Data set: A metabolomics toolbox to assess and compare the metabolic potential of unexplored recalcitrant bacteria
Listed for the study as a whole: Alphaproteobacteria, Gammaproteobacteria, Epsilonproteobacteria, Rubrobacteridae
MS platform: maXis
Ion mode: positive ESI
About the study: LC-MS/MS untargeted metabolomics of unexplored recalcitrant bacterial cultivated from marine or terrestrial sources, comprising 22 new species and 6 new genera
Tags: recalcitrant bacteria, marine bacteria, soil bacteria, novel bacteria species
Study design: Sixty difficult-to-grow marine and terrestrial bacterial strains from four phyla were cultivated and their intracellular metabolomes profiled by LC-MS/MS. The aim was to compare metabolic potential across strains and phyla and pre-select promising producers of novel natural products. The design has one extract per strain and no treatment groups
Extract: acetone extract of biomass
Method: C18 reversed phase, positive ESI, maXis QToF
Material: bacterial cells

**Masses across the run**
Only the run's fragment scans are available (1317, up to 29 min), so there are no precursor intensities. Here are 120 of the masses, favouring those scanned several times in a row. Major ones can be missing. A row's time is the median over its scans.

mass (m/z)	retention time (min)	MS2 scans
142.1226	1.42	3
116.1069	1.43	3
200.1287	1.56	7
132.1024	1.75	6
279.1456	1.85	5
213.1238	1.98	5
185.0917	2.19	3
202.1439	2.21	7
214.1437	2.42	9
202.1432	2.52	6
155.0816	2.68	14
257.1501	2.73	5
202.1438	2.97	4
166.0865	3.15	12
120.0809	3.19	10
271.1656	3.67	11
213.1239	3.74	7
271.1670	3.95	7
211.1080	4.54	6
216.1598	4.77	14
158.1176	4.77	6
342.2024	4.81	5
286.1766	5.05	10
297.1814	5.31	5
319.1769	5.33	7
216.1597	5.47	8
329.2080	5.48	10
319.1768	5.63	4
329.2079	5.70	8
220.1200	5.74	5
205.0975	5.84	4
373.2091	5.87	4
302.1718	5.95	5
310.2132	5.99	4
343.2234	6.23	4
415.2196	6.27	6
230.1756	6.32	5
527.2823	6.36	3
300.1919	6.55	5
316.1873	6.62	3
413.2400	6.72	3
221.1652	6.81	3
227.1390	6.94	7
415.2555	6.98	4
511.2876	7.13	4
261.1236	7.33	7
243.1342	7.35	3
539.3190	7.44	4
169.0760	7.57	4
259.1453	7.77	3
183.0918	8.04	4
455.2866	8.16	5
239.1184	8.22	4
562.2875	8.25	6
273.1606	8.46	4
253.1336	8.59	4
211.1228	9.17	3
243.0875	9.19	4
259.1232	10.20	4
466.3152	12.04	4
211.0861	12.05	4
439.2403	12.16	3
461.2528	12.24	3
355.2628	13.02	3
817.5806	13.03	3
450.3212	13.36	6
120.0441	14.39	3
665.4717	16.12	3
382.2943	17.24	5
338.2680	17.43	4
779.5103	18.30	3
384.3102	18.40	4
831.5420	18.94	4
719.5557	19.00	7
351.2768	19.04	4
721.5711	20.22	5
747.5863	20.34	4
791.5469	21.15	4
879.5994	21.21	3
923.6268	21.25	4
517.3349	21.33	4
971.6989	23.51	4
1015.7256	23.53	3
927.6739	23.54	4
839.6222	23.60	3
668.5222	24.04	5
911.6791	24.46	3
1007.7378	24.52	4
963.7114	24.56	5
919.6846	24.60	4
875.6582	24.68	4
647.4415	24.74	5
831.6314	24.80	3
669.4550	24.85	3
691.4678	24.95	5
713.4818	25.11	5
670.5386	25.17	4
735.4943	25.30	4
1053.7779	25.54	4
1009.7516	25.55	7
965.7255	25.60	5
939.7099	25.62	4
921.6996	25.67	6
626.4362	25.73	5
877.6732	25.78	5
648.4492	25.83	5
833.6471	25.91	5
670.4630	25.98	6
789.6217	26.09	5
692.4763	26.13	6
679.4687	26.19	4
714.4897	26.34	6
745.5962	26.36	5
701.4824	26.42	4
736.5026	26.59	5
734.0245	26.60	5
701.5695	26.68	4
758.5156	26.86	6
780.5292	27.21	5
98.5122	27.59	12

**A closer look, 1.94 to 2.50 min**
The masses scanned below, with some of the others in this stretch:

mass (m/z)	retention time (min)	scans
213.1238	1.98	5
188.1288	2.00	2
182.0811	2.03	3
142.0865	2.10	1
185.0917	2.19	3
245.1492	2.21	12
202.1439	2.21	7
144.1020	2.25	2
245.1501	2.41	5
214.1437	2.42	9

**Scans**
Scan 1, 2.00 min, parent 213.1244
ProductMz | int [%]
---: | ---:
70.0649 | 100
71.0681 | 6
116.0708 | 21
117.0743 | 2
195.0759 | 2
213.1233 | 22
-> Likely Pro-Pro, O=C(O)C1CCCN1C(=O)C1CCCN1 or a close isomer (C10H16N2O3, [M+H]+). Class: Carboxylic acids and derivatives.
Assigned peaks:
  m/z 70.0649 C4H8N+ (C6H9NO3 lost)
  m/z 116.0708 C5H10NO2+ (C5H7NO lost)
  m/z 213.1233 C10H17N2O3+ precursor

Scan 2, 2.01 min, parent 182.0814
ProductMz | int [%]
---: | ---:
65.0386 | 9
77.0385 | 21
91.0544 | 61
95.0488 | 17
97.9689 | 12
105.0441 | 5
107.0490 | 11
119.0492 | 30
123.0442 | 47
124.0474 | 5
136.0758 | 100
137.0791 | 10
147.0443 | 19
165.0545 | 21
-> Putatively Tyrosine (C9H11NO3, [M+H]+): NC(Cc1ccc(O)cc1)C(=O)O.
Assigned peaks:
  m/z 65.0386 C5H5+ (C4H7NO3 lost)
  m/z 77.0385 C6H5+ phenyl
  m/z 91.0544 C7H7+ benzyl/tropylium
  m/z 95.0488 C6H7O+ (*c1ccc(O)cc1)
  m/z 107.0490 C7H7O+ hydroxybenzyl
  m/z 119.0492 C8H7O+ (CH5NO2 lost)
  m/z 123.0442 C7H7O2+ (C2H5NO lost)
  m/z 136.0758 C8H10NO+ tyrosine immonium
  m/z 147.0443 C9H7O2+ (H2O + NH3 lost)
  m/z 165.0545 C9H9O3+ (NH3 lost)

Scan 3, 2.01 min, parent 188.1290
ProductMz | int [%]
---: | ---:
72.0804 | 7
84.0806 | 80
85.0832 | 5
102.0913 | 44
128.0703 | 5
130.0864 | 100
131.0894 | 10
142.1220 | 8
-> C9H18NO3+; most likely C9H17NO3 as [M+H]+. No structure assigned. Class: Carboxylic acids and derivatives.
Assigned peaks:
  m/z 72.0804 C4H10N+ (C5H8O3 lost)
  m/z 84.0806 C5H10N+ (C4H8O3 lost)
  m/z 102.0913 C5H12NO+ (C4H6O2 lost)
  m/z 128.0703 C6H10NO2+ (C3H8O lost)
  m/z 130.0864 C6H12NO2+ (C3H6O lost)
  m/z 142.1220 C8H16NO+ (CH2O2 lost)
Candidates for C9H17NO3 [M+H]+, with the chance of each:
  CCC(NC(C)CC(C)=O)C(=O)O (in silico), p=20%
  CC(=O)CC(C)NC(C)(C)C(=O)O, p=12%
  3-methyl-2-(3-oxobutylamino)butanoic acid, CC(=O)CCNC(C(=O)O)C(C)C, p=3%
  something else, p=65%

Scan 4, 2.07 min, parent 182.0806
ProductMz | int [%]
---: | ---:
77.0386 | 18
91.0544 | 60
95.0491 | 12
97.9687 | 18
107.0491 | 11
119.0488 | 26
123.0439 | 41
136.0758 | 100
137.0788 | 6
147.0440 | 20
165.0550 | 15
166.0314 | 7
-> [M+H]+ of Tyrosine (C9H11NO3); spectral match. NC(Cc1ccc(O)cc1)C(=O)O No standard was run, so an isomer is possible.
Assigned peaks:
  m/z 77.0386 C6H5+ (C3H7NO3 lost)
  m/z 91.0544 C7H7+ (C2H5NO3 lost)
  m/z 95.0491 C6H7O+ (C3H5NO2 lost)
  m/z 107.0491 C7H7O+ (C2H5NO2 lost)
  m/z 119.0488 C8H7O+ (CH5NO2 lost)
  m/z 123.0439 C7H7O2+ (C2H5NO lost)
  m/z 136.0758 C8H10NO+ (CH2O2 lost)
  m/z 147.0440 C9H7O2+ (H2O + NH3 lost)
  m/z 165.0550 C9H9O3+ (NH3 lost)

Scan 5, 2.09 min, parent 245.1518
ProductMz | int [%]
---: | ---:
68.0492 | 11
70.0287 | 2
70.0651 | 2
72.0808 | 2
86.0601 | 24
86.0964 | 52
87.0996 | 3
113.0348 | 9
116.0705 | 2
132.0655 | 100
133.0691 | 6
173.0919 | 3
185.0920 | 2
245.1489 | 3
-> [M+H]+ of C11H20N2O4; a weak lead is CC(C)CC(N)C(=O)N1CC(O)CC1C(=O)O or something close to it. Class: Carboxylic acids and derivatives.
Assigned peaks:
  m/z 68.0492 C4H6N+ (C7H15NO4 lost)
  m/z 86.0601 C4H8NO+ (C7H13NO3 lost)
  m/z 86.0964 C5H12N+ (C6H9NO4 lost)
  m/z 113.0348 C4H5N2O2+ (C7H16O2 lost)
  m/z 132.0655 C5H10NO3+ (C6H11NO lost)
  m/z 245.1489 C11H21N2O4+ precursor

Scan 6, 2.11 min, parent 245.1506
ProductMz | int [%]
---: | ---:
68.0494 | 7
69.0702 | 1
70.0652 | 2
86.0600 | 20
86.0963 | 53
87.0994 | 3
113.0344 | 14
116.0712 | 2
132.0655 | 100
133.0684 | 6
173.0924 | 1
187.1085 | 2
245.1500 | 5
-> Likely CC(C)CC(N)C(=O)N1CC(O)CC1C(=O)O or a close isomer (C11H20N2O4, [M+H]+).
Assigned peaks:
  m/z 68.0494 C4H6N+ (C7H15NO4 lost)
  m/z 86.0600 C4H8NO+ (C7H13NO3 lost)
  m/z 86.0963 C5H12N+ (C6H9NO4 lost)
  m/z 113.0344 C4H5N2O2+ (C7H16O2 lost)
  m/z 132.0655 C5H10NO3+ (C6H11NO lost)
  m/z 245.1500 C11H21N2O4+ precursor

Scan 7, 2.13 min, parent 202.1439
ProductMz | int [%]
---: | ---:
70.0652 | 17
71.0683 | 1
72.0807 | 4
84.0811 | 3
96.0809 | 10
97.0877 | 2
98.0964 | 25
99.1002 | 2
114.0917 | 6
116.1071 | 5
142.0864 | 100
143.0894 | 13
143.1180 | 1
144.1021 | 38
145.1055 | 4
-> C10H20NO3+; most likely C10H19NO3 as [M+H]+. No structure assigned. Class: Carboxylic acids and derivatives.
Assigned peaks:
  m/z 70.0652 C4H8N+ (C6H12O3 lost)
  m/z 96.0809 C6H10N+ (C4H10O3 lost)
  m/z 98.0964 C6H12N+ (C4H8O3 lost)
  m/z 114.0917 C6H12NO+ (C4H8O2 lost)
  m/z 116.1071 C6H14NO+ (C4H6O2 lost)
  m/z 142.0864 C7H12NO2+ (C3H8O lost)
  m/z 144.1021 C7H14NO2+ (C3H6O lost)
Candidates for C10H19NO3 [M+H]+, with the chance of each:
  CC(=O)CC(C)NC(C(=O)O)C(C)C, p=48%
  2-[2-(2-hydroxypropyl)pyrrolidin-1-yl]propanoic acid, CC(O)CC1CCCN1C(C)C(=O)O, p=6%
  something else, p=46%

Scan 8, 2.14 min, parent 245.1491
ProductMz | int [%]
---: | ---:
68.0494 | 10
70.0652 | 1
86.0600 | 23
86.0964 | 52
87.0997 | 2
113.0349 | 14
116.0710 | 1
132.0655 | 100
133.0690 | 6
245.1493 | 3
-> Likely CC(C)CC(N)C(=O)N1CC(O)CC1C(=O)O or a close isomer (C11H20N2O4, [M+H]+). Class: Carboxylic acids and derivatives.
Assigned peaks:
  m/z 68.0494 C4H6N+ (C7H15NO4 lost)
  m/z 86.0600 C4H8NO+ (C7H13NO3 lost)
  m/z 86.0964 C5H12N+ (C6H9NO4 lost)
  m/z 113.0349 C4H5N2O2+ (C7H16O2 lost)
  m/z 132.0655 C5H10NO3+ (C6H11NO lost)
  m/z 245.1493 C11H21N2O4+ precursor

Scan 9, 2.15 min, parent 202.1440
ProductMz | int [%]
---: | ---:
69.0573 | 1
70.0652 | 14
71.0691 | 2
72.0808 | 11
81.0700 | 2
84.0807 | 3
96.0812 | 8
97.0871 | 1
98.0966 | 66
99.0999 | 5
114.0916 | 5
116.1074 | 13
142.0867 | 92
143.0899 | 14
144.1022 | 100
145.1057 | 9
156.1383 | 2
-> Level 3: related to the [M+H]+ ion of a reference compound, CCC(C)C(NC(C)CC(C)=O)C(=O)O, with -CH2 (-14.0157 Da). Formula C10H19NO3, [M+H]+. Treat the relationship as a lead only.
Assigned peaks:
  m/z 70.0652 C4H8N+ (C6H12O3 lost)
  m/z 72.0808 C4H10N+ (C6H10O3 lost)
  m/z 84.0807 C5H10N+ (C5H10O3 lost)
  m/z 98.0966 C6H12N+ (C4H8O3 lost)
  m/z 114.0916 C6H12NO+ (C4H8O2 lost)
  m/z 116.1074 C6H14NO+ (C4H6O2 lost)
  m/z 142.0867 C7H12NO2+ (C3H8O lost)
  m/z 144.1022 C7H14NO2+ (C3H6O lost)
  m/z 156.1383 C9H18NO+ (CH2O2 lost)

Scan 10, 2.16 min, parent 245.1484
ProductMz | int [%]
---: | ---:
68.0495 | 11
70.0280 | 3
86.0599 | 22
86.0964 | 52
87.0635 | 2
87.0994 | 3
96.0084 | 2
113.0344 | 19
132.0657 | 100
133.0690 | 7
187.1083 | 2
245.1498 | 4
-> [M+H]+ of C11H20N2O4; a weak lead is CC(C)CC(N)C(=O)N1CC(O)CC1C(=O)O or something close to it. Class: Carboxylic acids and derivatives.
Assigned peaks:
  m/z 68.0495 C4H6N+ (C7H15NO4 lost)
  m/z 86.0599 C4H8NO+ (C7H13NO3 lost)
  m/z 86.0964 C5H12N+ (C6H9NO4 lost)
  m/z 113.0344 C4H5N2O2+ (C7H16O2 lost)
  m/z 132.0657 C5H10NO3+ (C6H11NO lost)
  m/z 245.1498 C11H21N2O4+ precursor

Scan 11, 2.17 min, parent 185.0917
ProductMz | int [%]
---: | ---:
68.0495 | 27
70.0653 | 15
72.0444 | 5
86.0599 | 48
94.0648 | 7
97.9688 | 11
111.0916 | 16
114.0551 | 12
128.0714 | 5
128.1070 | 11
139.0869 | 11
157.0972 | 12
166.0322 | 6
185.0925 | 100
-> C8H13N2O3+; most likely C8H12N2O3 as [M+H]+. No structure assigned. Class: Carboxylic acids and derivatives.
Assigned peaks:
  m/z 68.0495 C4H6N+ (C4H7NO3 lost)
  m/z 70.0653 C4H8N+ (C4H5NO3 lost)
  m/z 72.0444 C3H6NO+ (C5H7NO2 lost)
  m/z 86.0599 C4H8NO+ (C4H5NO2 lost)
  m/z 94.0648 C6H8N+ (C2H5NO3 lost)
  m/z 111.0916 C6H11N2+ (C2H2O3 lost)
  m/z 114.0551 C5H8NO2+ (C3H5NO lost)
  m/z 128.0714 C6H10NO2+ (C2H3NO lost)
  m/z 139.0869 C7H11N2O+ (CH2O2 lost)
  m/z 157.0972 C7H13N2O2+ (CO lost)
  m/z 185.0925 C8H13N2O3+ precursor
Candidates for C8H12N2O3 [M+H]+, with the chance of each:
  S,R,R-cyclo(Ala, OHPro), CC1N=C(O)C2CC(O)CN2C1=O, p=47%
  CN1CC(=O)N2CC(O)CC2C1=O, p=8%
  CC1NC(=O)C2C(O)CCN2C1=O (in silico), p=3%
  something else, p=42%

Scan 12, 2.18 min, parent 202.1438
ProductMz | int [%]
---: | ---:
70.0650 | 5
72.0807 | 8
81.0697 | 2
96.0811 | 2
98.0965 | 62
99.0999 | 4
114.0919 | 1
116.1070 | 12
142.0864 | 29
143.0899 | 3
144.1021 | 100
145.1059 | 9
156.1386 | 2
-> Likely CC(=O)CC(C)NC(C(=O)O)C(C)C (C10H19NO3, [M+H]+). Class: Carboxylic acids and derivatives.
Assigned peaks:
  m/z 70.0650 C4H8N+ (C6H12O3 lost)
  m/z 72.0807 C4H10N+ valine immonium
  m/z 98.0965 C6H12N+ (C4H8O3 lost)
  m/z 116.1070 C6H14NO+ (C4H6O2 lost)
  m/z 142.0864 C7H12NO2+ (C3H8O lost)
  m/z 144.1021 C7H14NO2+ (*C(C)NC(C(=O)O)C(C)C)
Candidates for C10H19NO3 [M+H]+, with the chance of each:
  CC(=O)CC(C)NC(C(=O)O)C(C)C, p=71%
  something else, p=29%

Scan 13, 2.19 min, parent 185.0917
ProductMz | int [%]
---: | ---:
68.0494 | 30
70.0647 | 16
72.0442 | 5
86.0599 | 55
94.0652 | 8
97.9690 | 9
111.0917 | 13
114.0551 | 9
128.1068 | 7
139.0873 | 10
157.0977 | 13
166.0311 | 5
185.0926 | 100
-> C8H13N2O3+; most likely C8H12N2O3 as [M+H]+. No structure assigned. Class: Carboxylic acids and derivatives.
Assigned peaks:
  m/z 68.0494 C4H6N+ (C4H7NO3 lost)
  m/z 70.0647 C4H8N+ (C4H5NO3 lost)
  m/z 72.0442 C3H6NO+ (C5H7NO2 lost)
  m/z 86.0599 C4H8NO+ (C4H5NO2 lost)
  m/z 94.0652 C6H8N+ (C2H5NO3 lost)
  m/z 111.0917 C6H11N2+ (C2H2O3 lost)
  m/z 114.0551 C5H8NO2+ (C3H5NO lost)
  m/z 139.0873 C7H11N2O+ (CH2O2 lost)
  m/z 157.0977 C7H13N2O2+ (CO lost)
  m/z 185.0926 C8H13N2O3+ precursor
Candidates for C8H12N2O3 [M+H]+, with the chance of each:
  S,R,R-cyclo(Ala, OHPro), CC1N=C(O)C2CC(O)CN2C1=O, p=47%
  CN1CC(=O)N2CC(O)CC2C1=O, p=8%
  CC1NC(=O)C2C(O)CCN2C1=O (in silico), p=3%
  something else, p=42%

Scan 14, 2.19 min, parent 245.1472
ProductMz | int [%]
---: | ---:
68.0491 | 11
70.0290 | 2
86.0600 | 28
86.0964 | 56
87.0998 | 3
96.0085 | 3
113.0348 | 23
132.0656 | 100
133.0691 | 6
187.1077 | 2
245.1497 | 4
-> [M+H]+ of C11H20N2O4; a weak lead is CC(C)CC(N)C(=O)N1CC(O)CC1C(=O)O or something close to it. Class: Carboxylic acids and derivatives.
Assigned peaks:
  m/z 68.0491 C4H6N+ (C7H15NO4 lost)
  m/z 86.0600 C4H8NO+ (C7H13NO3 lost)
  m/z 86.0964 C5H12N+ (C6H9NO4 lost)
  m/z 113.0348 C4H5N2O2+ (C7H16O2 lost)
  m/z 132.0656 C5H10NO3+ (C6H11NO lost)
  m/z 245.1497 C11H21N2O4+ precursor

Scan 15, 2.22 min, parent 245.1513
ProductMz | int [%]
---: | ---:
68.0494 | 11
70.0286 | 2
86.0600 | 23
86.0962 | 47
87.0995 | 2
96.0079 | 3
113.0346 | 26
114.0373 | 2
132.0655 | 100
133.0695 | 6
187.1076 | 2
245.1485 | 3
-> [M+H]+ of C11H20N2O4; a weak lead is CC(C)CC(N)C(=O)N1CC(O)CC1C(=O)O or something close to it.
Assigned peaks:
  m/z 68.0494 C4H6N+ (C7H15NO4 lost)
  m/z 86.0600 C4H8NO+ (C7H13NO3 lost)
  m/z 86.0962 C5H12N+ (C6H9NO4 lost)
  m/z 113.0346 C4H5N2O2+ (C7H16O2 lost)
  m/z 132.0655 C5H10NO3+ (C6H11NO lost)
  m/z 245.1485 C11H21N2O4+ precursor

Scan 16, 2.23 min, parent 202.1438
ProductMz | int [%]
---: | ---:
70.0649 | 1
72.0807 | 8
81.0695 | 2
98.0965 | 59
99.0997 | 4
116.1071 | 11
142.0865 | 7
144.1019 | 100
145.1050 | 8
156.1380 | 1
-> Likely CC(=O)CC(C)NC(C(=O)O)C(C)C (C10H19NO3, [M+H]+).
Assigned peaks:
  m/z 72.0807 C4H10N+ valine immonium
  m/z 98.0965 C6H12N+ (C4H8O3 lost)
  m/z 116.1071 C6H14NO+ (C4H6O2 lost)
  m/z 142.0865 C7H12NO2+ (C3H8O lost)
  m/z 144.1019 C7H14NO2+ (*C(C)NC(C(=O)O)C(C)C)
Candidates for C10H19NO3 [M+H]+, with the chance of each:
  CC(=O)CC(C)NC(C(=O)O)C(C)C, p=72%
  something else, p=28%

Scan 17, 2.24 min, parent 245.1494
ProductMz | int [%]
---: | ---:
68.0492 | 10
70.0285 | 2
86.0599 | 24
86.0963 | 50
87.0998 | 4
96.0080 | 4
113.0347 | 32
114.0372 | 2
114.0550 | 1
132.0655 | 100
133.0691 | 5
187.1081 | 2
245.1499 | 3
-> [M+H]+ of C11H20N2O4; a weak lead is CC(C)CC(N)C(=O)N1CC(O)CC1C(=O)O or something close to it. Class: Carboxylic acids and derivatives.
Assigned peaks:
  m/z 68.0492 C4H6N+ (C7H15NO4 lost)
  m/z 86.0599 C4H8NO+ (C7H13NO3 lost)
  m/z 86.0963 C5H12N+ (C6H9NO4 lost)
  m/z 113.0347 C4H5N2O2+ (C7H16O2 lost)
  m/z 132.0655 C5H10NO3+ (C6H11NO lost)
  m/z 245.1499 C11H21N2O4+ precursor

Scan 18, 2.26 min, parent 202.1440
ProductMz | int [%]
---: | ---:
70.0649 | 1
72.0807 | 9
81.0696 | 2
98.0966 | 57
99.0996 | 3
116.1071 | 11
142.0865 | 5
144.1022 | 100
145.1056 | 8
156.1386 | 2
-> Likely CC(=O)CC(C)NC(C(=O)O)C(C)C (C10H19NO3, [M+H]+). Class: Carboxylic acids and derivatives.
Assigned peaks:
  m/z 72.0807 C4H10N+ valine immonium
  m/z 98.0966 C6H12N+ (C4H8O3 lost)
  m/z 116.1071 C6H14NO+ (C4H6O2 lost)
  m/z 142.0865 C7H12NO2+ (C3H8O lost)
  m/z 144.1022 C7H14NO2+ (*C(C)NC(C(=O)O)C(C)C)
Candidates for C10H19NO3 [M+H]+, with the chance of each:
  CC(=O)CC(C)NC(C(=O)O)C(C)C, p=72%
  something else, p=28%

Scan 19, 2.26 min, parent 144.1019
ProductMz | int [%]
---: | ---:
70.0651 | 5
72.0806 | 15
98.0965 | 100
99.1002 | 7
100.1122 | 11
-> The ion is C7H14NO2+. Class: Carboxylic acids and derivatives. Possibly formed in the source.
Assigned peaks:
  m/z 70.0651 C4H8N+ (C3H6O2 lost)
  m/z 72.0806 C4H10N+ (C3H4O2 lost)
  m/z 98.0965 C6H12N+ (CH2O2 lost)
  m/z 100.1122 C6H14N+ (CO2 lost)

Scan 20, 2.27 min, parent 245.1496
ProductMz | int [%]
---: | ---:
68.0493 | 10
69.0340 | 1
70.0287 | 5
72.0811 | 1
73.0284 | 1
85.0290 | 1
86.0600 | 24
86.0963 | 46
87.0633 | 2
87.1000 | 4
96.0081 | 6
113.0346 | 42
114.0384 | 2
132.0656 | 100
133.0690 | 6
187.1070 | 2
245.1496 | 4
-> [M+H]+ of C11H20N2O4; a weak lead is CC(C)CC(N)C(=O)N1CC(O)CC1C(=O)O or something close to it. Class: Carboxylic acids and derivatives.
Assigned peaks:
  m/z 68.0493 C4H6N+ (C7H15NO4 lost)
  m/z 70.0287 C3H4NO+ (C8H17NO3 lost)
  m/z 86.0600 C4H8NO+ (C7H13NO3 lost)
  m/z 86.0963 C5H12N+ (C6H9NO4 lost)
  m/z 96.0081 C4H2NO2+
  m/z 113.0346 C4H5N2O2+ (C7H16O2 lost)
  m/z 132.0656 C5H10NO3+ (C6H11NO lost)
  m/z 245.1496 C11H21N2O4+ precursor

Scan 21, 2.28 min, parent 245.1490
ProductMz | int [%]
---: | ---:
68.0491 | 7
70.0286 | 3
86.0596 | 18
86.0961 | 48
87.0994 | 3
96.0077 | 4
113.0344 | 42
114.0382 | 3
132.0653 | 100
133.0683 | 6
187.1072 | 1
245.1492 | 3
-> [M+H]+ of C11H20N2O4; a weak lead is CC(C)CC(N)C(=O)N1CC(O)CC1C(=O)O or something close to it.
Assigned peaks:
  m/z 68.0491 C4H6N+ (C7H15NO4 lost)
  m/z 86.0596 C4H8NO+ (C7H13NO3 lost)
  m/z 86.0961 C5H12N+ (C6H9NO4 lost)
  m/z 113.0344 C4H5N2O2+ (C7H16O2 lost)
  m/z 132.0653 C5H10NO3+ (C6H11NO lost)
  m/z 245.1492 C11H21N2O4+ precursor

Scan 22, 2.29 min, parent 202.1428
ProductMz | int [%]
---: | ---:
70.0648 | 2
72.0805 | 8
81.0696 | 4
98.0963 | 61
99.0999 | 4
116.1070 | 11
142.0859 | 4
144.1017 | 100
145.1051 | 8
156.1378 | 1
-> Likely CC(=O)CC(C)NC(C(=O)O)C(C)C (C10H19NO3, [M+H]+). Class: Carboxylic acids and derivatives.
Assigned peaks:
  m/z 72.0805 C4H10N+ valine immonium
  m/z 81.0696 C6H9+ (C4H11NO3 lost)
  m/z 98.0963 C6H12N+ (C4H8O3 lost)
  m/z 116.1070 C6H14NO+ (C4H6O2 lost)
  m/z 144.1017 C7H14NO2+ (*C(C)NC(C(=O)O)C(C)C)
Candidates for C10H19NO3 [M+H]+, with the chance of each:
  CC(=O)CC(C)NC(C(=O)O)C(C)C, p=72%
  something else, p=28%

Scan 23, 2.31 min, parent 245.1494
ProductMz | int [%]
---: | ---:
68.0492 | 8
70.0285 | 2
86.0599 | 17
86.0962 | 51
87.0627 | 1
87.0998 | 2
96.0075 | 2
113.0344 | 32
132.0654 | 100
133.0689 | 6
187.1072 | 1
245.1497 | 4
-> [M+H]+ of C11H20N2O4; a weak lead is CC(C)CC(N)C(=O)N1CC(O)CC1C(=O)O or something close to it. Class: Carboxylic acids and derivatives.
Assigned peaks:
  m/z 68.0492 C4H6N+ (C7H15NO4 lost)
  m/z 86.0599 C4H8NO+ (C7H13NO3 lost)
  m/z 86.0962 C5H12N+ (C6H9NO4 lost)
  m/z 113.0344 C4H5N2O2+ (C7H16O2 lost)
  m/z 132.0654 C5H10NO3+ (C6H11NO lost)
  m/z 245.1497 C11H21N2O4+ precursor

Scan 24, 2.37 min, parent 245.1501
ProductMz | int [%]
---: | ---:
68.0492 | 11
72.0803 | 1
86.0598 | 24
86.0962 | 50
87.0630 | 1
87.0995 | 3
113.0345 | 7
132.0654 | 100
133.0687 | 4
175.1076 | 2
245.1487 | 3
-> Likely CC(C)CC(N)C(=O)N1CC(O)CC1C(=O)O or a close isomer (C11H20N2O4, [M+H]+). Class: Carboxylic acids and derivatives.
Assigned peaks:
  m/z 68.0492 C4H6N+ (C7H15NO4 lost)
  m/z 86.0598 C4H8NO+ (C7H13NO3 lost)
  m/z 86.0962 C5H12N+ (C6H9NO4 lost)
  m/z 113.0345 C4H5N2O2+ (C7H16O2 lost)
  m/z 132.0654 C5H10NO3+ (C6H11NO lost)
  m/z 245.1487 C11H21N2O4+ precursor

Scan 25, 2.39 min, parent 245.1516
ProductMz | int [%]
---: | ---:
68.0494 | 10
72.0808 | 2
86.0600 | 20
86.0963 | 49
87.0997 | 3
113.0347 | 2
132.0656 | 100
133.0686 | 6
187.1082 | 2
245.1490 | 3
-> Likely CC(C)CC(N)C(=O)N1CC(O)CC1C(=O)O or a close isomer (C11H20N2O4, [M+H]+). Class: Carboxylic acids and derivatives.
Assigned peaks:
  m/z 68.0494 C4H6N+ (C7H15NO4 lost)
  m/z 86.0600 C4H8NO+ (C7H13NO3 lost)
  m/z 86.0963 C5H12N+ (C6H9NO4 lost)
  m/z 132.0656 C5H10NO3+ (C6H11NO lost)
  m/z 245.1490 C11H21N2O4+ precursor

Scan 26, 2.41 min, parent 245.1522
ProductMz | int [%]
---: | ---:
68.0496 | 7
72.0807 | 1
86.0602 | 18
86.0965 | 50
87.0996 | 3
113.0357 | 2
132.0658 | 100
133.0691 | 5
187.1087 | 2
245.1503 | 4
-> C11H21N2O4+; most likely C11H20N2O4 as [M+H]+. No structure assigned.
Assigned peaks:
  m/z 68.0496 C4H6N+ (C7H15NO4 lost)
  m/z 86.0602 C4H8NO+ (C7H13NO3 lost)
  m/z 86.0965 C5H12N+ (C6H9NO4 lost)
  m/z 132.0658 C5H10NO3+ (C6H11NO lost)
  m/z 245.1503 C11H21N2O4+ precursor
Candidates for C11H20N2O4 [M+H]+, with the chance of each:
  CC(C)CC(N)C(=O)N1CC(O)CC1C(=O)O, p=7%
  isoleucyl-hydroxyproline, CCC(C)C(N)C(=O)N1CC(O)CC1C(=O)O, p=7%
  something else, p=86%

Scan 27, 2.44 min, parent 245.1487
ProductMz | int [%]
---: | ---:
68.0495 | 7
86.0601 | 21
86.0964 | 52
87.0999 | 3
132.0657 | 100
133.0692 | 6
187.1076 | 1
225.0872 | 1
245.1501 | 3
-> Likely CC(C)CC(N)C(=O)N1CC(O)CC1C(=O)O or a close isomer (C11H20N2O4, [M+H]+). Class: Carboxylic acids and derivatives.
Assigned peaks:
  m/z 68.0495 C4H6N+ (C7H15NO4 lost)
  m/z 86.0601 C4H8NO+ (C7H13NO3 lost)
  m/z 86.0964 C5H12N+ (C6H9NO4 lost)
  m/z 132.0657 C5H10NO3+ (C6H11NO lost)
  m/z 245.1501 C11H21N2O4+ precursor

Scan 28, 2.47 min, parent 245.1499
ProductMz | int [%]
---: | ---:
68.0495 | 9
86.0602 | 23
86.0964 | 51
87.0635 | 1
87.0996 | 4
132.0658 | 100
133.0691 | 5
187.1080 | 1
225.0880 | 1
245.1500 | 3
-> Likely CC(C)CC(N)C(=O)N1CC(O)CC1C(=O)O or a close isomer (C11H20N2O4, [M+H]+). Class: Carboxylic acids and derivatives.
Assigned peaks:
  m/z 68.0495 C4H6N+ (C7H15NO4 lost)
  m/z 86.0602 C4H8NO+ (C7H13NO3 lost)
  m/z 86.0964 C5H12N+ (C6H9NO4 lost)
  m/z 132.0658 C5H10NO3+ (C6H11NO lost)
  m/z 245.1500 C11H21N2O4+ precursor

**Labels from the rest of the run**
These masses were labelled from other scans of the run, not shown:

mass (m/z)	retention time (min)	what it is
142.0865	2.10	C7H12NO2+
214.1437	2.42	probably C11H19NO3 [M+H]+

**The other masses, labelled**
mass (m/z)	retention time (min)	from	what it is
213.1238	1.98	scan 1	likely Pro-Pro or an isomer, C10H16N2O3 [M+H]+
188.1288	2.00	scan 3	probably C9H17NO3 [M+H]+
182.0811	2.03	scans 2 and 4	putatively Tyrosine, C9H11NO3 [M+H]+
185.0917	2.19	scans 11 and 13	probably C8H12N2O3 [M+H]+
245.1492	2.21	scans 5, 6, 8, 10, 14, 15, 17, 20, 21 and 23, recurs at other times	likely CC(C)CC(N)C(=O)N1CC(O)CC1C(=O)O or an isomer, C11H20N2O4 [M+H]+ (perhaps background, or a peak's tail)
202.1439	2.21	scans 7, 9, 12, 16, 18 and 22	likely CC(=O)CC(C)NC(C(=O)O)C(C)C, C10H19NO3 [M+H]+
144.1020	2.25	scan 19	C7H14NO2+
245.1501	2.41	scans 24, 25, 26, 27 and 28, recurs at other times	likely CC(C)CC(N)C(=O)N1CC(O)CC1C(=O)O or an isomer, C11H20N2O4 [M+H]+ (perhaps background, or a peak's tail)